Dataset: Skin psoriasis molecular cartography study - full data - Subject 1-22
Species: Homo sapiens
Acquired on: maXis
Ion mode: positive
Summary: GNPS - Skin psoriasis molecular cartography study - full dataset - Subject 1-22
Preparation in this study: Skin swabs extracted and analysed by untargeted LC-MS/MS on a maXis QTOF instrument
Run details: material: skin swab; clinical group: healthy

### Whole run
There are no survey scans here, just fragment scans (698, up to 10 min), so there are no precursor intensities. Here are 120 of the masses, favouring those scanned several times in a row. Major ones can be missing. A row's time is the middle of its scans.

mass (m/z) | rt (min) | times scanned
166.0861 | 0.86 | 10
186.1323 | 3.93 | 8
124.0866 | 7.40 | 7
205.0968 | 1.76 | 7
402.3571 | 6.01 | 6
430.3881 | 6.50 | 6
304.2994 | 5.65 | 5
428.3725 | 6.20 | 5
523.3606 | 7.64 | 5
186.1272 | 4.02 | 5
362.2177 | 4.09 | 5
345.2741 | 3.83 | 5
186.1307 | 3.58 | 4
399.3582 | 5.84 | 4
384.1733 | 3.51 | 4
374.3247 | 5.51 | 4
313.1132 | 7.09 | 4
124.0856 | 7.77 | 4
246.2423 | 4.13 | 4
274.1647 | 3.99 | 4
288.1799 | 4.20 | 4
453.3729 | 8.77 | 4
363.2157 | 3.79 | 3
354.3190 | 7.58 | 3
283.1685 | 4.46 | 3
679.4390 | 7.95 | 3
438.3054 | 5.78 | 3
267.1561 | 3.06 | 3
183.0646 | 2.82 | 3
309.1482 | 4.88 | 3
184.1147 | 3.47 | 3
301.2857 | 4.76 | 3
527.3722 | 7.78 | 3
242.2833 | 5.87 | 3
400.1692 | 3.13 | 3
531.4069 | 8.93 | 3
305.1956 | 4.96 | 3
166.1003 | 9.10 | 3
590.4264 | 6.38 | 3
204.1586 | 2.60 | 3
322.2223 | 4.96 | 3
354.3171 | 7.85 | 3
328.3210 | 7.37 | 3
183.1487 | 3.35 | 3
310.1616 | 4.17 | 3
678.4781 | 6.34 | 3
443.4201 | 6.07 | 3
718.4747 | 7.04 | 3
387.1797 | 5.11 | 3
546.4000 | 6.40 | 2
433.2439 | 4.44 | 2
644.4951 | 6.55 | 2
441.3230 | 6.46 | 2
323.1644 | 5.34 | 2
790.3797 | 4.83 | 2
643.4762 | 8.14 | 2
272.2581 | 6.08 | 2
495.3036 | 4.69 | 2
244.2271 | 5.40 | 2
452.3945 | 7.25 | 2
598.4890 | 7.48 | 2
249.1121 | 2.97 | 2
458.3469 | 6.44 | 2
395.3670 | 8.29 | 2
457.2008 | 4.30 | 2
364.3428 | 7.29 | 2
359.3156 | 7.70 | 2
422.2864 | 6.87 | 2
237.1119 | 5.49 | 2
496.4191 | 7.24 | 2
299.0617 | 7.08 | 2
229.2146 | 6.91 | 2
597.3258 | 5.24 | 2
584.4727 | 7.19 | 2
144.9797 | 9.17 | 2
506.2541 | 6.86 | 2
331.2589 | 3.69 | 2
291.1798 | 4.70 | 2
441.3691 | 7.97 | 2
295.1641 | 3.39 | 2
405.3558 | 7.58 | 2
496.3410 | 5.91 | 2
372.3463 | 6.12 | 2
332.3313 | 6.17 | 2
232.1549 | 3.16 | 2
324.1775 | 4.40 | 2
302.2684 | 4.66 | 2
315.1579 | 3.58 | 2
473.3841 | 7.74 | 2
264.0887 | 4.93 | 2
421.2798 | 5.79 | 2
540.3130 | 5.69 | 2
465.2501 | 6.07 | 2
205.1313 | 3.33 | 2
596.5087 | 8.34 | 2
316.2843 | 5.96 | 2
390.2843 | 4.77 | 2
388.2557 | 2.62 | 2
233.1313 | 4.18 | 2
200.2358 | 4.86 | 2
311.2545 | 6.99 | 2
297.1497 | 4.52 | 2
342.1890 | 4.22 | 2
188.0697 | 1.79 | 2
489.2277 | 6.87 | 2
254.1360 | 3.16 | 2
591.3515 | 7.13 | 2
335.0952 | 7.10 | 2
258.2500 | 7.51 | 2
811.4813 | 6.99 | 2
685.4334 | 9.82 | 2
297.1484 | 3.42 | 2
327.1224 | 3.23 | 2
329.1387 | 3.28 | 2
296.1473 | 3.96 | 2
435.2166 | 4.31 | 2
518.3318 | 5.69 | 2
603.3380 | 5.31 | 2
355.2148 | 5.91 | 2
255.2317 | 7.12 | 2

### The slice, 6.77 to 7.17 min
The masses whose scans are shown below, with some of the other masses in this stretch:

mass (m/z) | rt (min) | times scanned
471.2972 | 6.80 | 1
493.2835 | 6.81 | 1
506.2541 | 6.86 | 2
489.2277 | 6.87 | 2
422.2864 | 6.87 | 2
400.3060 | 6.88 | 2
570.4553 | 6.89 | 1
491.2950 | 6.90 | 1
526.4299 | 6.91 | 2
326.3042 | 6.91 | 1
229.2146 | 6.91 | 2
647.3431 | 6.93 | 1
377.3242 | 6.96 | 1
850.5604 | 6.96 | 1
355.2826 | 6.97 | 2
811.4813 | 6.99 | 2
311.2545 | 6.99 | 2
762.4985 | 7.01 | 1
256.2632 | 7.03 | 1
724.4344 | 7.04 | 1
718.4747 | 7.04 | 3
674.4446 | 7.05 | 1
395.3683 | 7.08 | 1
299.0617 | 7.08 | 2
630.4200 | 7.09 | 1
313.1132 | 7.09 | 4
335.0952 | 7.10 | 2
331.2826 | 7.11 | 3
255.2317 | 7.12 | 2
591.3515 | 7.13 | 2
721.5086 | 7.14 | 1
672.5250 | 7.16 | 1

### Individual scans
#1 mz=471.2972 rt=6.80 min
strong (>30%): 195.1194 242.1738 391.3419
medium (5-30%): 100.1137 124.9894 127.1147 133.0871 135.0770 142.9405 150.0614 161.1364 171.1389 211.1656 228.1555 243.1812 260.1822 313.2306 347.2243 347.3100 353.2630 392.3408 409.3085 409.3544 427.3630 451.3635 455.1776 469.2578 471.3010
Ion formula probably C22H47O8S+. A better scan would help confirm this.

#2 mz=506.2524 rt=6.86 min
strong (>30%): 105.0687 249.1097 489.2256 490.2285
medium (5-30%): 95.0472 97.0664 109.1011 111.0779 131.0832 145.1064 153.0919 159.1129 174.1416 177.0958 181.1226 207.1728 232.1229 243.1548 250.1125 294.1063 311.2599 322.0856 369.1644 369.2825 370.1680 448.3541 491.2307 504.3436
The ion is C30H36NO6+. A better scan would help confirm this.

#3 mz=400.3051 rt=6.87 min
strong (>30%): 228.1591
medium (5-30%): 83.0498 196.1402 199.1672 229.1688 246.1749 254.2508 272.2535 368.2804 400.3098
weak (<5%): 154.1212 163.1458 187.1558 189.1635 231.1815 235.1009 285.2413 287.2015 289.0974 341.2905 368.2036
Ion formula probably C22H42NO5+. Estimated probability 0.82.
Chance of each structure for C22H41NO5 [M+H]+: 2-(7-decanoyloxydecanoylamino)acetic acid, CCCCCCCCCC(=O)OC(CCC)CCCCCC(=O)NCC(=O)O: 0.19 | something else: 0.81
Annotated peaks: m/z 400.3098 C22H42NO5+ (precursor) | m/z 368.2804 C21H38NO4+ | m/z 228.1591 C12H22NO3+ | m/z 83.0498 C5H7O+

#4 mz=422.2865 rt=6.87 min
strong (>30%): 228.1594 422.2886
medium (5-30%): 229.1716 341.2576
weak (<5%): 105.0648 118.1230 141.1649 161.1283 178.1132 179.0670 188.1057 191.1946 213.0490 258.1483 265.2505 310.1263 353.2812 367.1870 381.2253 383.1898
Ion formula probably C22H41NNaO5+. Another ion of the same compound would help confirm this. Estimated probability 0.80.
Annotated peaks: m/z 422.2886 C22H41NNaO5+ (precursor) | m/z 228.1594 C12H22NO3+ | m/z 118.1230 C6H16NO+

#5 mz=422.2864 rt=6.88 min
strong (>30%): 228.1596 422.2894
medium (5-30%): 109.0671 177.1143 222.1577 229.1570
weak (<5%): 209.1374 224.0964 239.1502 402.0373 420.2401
Ion formula probably C22H41NNaO5+. Another ion of the same compound would help confirm this. Estimated probability 0.80.
Annotated peaks: m/z 422.2894 C22H41NNaO5+ (precursor) | m/z 228.1596 C12H22NO3+ | m/z 209.1374 C9H21O5+

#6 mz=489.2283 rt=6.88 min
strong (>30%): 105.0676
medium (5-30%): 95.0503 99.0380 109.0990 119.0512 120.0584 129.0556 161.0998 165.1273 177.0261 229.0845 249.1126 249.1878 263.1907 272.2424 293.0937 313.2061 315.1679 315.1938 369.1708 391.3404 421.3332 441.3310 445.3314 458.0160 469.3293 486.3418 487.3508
Ion formula probably C30H33O6+. Another ion of the same compound would help confirm this. Some main peaks are unassigned, so the spectrum may be mixed.

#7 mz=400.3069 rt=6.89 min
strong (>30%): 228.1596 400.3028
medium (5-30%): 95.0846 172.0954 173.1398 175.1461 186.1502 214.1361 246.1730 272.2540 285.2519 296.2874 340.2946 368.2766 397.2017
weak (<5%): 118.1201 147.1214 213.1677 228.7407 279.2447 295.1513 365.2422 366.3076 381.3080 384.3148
Ion formula probably C22H42NO5+. A better scan would help confirm this. Estimated probability 0.77.
Annotated peaks: m/z 400.3028 C22H42NO5+ (precursor) | m/z 368.2766 C21H38NO4+ | m/z 228.1596 C12H22NO3+ | m/z 172.0954 C8H14NO3+ | m/z 95.0846 C7H11+

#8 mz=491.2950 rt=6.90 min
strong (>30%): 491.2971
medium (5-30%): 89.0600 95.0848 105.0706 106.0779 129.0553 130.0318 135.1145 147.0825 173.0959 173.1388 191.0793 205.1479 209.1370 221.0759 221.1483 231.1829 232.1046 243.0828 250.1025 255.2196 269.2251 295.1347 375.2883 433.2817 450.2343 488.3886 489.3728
Fragments with one fitting formula: 105.0706 C8H9+, 89.0600 C4H9O2+. Possible markers: 89.0600 (polyethylene glycol unit).

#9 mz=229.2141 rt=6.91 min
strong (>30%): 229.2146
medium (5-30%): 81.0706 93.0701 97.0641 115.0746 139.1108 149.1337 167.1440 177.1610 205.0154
C14H29O2+; most likely C14H28O2 as [M+H]+. No structure assigned. A better scan would help confirm this. Estimated probability 0.77.
Chance of each structure for C14H28O2 [M+H]+: Ethyl dodecanoate, CCCCCCCCCCCC(=O)OCC: 0.23 | Dodecyl acetate, CCCCCCCCCCCCOC(C)=O: 0.07 | Myristic acid, CCCCCCCCCCCCCC(=O)O: 0.03 | something else: 0.67
Annotated peaks: m/z 229.2146 C14H29O2+ (precursor) | m/z 167.1440 C11H19O+ | m/z 115.0746 C6H11O2+ | m/z 97.0641 C6H9O+ | m/z 93.0701 C7H9+ | m/z 81.0706 C6H9+

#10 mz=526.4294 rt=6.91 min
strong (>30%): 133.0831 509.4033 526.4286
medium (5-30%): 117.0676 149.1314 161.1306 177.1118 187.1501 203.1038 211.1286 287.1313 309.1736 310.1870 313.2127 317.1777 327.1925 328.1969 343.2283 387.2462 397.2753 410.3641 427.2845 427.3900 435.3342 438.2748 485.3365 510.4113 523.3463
Ion formula probably C27H60NO8+. A better scan would help confirm this. Some main peaks are unassigned, so the spectrum may be mixed.

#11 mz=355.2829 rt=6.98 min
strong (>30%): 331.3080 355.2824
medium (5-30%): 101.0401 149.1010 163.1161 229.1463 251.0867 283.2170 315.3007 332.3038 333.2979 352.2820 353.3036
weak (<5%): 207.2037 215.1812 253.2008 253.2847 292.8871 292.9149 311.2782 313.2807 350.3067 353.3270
Ion formula probably C21H39O4+. A better scan would help confirm this.

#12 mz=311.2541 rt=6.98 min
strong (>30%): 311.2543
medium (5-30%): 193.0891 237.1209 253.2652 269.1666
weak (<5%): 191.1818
The ion is C17H36NaO3+. Another ion of the same compound would help confirm this.

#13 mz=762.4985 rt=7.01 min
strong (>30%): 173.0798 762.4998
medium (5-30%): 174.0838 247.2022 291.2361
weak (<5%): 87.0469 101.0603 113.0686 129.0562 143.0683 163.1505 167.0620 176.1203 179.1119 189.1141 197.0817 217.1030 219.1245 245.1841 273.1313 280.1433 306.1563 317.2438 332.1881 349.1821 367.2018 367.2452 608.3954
Ion formula probably C39H72NO13+. Estimated probability 0.60.
Annotated peaks: m/z 762.4998 C39H72NO13+ (precursor) | m/z 173.0798 C8H13O4+

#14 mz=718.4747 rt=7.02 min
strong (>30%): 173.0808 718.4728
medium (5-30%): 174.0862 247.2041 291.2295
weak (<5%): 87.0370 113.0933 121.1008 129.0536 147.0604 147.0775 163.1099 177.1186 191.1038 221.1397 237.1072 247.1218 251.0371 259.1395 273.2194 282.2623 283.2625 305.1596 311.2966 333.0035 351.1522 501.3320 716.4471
Ion formula probably C37H68NO12+. Estimated probability 0.73.
Annotated peaks: m/z 718.4728 C37H68NO12+ (precursor) | m/z 305.1596 C14H25O7+ | m/z 291.2295 C19H31O2+ | m/z 283.2625 C18H35O2+ | m/z 273.2194 C19H29O+ | m/z 247.2041 C17H27O+ | m/z 221.1397 C10H21O5+ | m/z 173.0808 C8H13O4+

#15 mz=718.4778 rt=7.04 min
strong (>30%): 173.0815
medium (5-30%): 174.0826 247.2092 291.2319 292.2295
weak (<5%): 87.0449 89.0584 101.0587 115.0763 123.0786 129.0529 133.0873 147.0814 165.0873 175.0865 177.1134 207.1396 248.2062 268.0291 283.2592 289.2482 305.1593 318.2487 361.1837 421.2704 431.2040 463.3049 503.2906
Ion formula probably C37H68NO12+. A better scan would help confirm this. Estimated probability 0.71.
Annotated peaks: m/z 291.2319 C19H31O2+ | m/z 173.0815 C8H13O4+ | m/z 89.0584 C4H9O2+

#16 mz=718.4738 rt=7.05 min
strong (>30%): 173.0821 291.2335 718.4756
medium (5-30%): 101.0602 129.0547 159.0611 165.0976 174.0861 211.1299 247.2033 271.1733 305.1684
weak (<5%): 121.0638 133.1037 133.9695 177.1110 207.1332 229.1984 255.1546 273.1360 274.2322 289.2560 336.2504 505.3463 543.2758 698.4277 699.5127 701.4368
Ion formula probably C37H68NO12+. A better scan would help confirm this. Estimated probability 0.71.
Annotated peaks: m/z 291.2335 C19H31O2+ | m/z 177.1110 C8H17O4+ | m/z 173.0821 C11H11NO+• | m/z 129.0547 C6H9O3+ | m/z 101.0602 C5H9O2+

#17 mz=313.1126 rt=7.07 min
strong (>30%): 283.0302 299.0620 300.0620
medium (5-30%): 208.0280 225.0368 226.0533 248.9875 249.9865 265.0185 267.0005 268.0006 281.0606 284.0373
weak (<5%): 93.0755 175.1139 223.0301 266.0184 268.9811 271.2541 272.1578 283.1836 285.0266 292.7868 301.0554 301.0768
Likely siloxane background ion. Estimated probability 0.95.

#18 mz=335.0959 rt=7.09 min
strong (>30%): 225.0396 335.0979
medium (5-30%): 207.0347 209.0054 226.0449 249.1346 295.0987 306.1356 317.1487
Likely siloxane background ion. Estimated probability 0.95.

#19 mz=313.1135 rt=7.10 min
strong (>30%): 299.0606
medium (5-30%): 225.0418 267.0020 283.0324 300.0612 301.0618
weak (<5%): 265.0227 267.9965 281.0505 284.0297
Likely siloxane background ion. Estimated probability 0.95.

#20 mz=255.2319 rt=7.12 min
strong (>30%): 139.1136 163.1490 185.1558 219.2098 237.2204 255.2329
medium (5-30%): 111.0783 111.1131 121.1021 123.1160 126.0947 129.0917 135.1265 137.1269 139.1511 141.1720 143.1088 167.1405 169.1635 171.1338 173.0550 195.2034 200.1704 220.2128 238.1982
Tentatively the lipid FA 16:1 (C16H30O2, [M+H]+). Some main peaks are unassigned, so the spectrum may be mixed.

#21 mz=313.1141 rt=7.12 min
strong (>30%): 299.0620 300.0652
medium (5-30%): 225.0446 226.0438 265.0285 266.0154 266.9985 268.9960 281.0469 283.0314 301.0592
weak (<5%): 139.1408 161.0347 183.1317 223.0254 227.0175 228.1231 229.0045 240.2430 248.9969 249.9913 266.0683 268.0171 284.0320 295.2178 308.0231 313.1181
Likely siloxane background ion. Estimated probability 0.95.

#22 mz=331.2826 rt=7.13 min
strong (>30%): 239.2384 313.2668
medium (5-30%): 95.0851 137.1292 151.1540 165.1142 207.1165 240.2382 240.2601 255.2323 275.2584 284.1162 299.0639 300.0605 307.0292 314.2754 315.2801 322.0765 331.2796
Tentatively the lipid MG 16:0 (C19H38O4, [M+H]+). Some main peaks are unassigned, so the spectrum may be mixed.

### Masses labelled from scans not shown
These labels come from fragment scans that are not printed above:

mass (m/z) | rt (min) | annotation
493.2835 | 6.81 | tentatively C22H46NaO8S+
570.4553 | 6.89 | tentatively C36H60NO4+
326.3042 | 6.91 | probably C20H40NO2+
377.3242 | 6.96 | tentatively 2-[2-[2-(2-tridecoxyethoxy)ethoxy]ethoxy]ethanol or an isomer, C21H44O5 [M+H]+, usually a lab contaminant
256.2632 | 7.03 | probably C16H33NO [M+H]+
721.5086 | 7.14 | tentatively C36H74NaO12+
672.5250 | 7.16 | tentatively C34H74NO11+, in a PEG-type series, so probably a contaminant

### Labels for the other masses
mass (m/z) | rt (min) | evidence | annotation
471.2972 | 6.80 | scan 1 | tentatively C22H47O8S+
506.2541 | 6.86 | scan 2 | probably C30H36NO6+
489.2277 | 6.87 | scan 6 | tentatively C30H33O6+ (the spectrum may be mixed)
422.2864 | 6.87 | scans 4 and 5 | tentatively C22H41NNaO5+
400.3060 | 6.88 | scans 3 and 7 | tentatively C22H42NO5+
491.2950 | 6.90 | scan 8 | unassigned
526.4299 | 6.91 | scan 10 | tentatively C27H60NO8+ (the spectrum may be mixed)
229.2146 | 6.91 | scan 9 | probably C14H28O2 [M+H]+
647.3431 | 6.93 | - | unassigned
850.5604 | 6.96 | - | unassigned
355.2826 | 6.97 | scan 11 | tentatively C21H39O4+
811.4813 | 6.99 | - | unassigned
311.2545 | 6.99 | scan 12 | probably C17H36NaO3+
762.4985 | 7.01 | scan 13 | tentatively C39H72NO13+
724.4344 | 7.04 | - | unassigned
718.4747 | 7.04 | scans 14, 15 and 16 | tentatively C37H68NO12+
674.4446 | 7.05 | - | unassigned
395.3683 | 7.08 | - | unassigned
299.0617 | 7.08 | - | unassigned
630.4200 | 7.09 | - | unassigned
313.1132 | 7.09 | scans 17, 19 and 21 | probably a siloxane background ion
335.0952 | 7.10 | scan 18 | probably a siloxane background ion
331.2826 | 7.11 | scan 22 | tentatively MG 16:0, C19H38O4 [M+H]+ (the spectrum may be mixed)
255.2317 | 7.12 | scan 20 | tentatively FA 16:1, C16H30O2 [M+H]+ (the spectrum may be mixed)
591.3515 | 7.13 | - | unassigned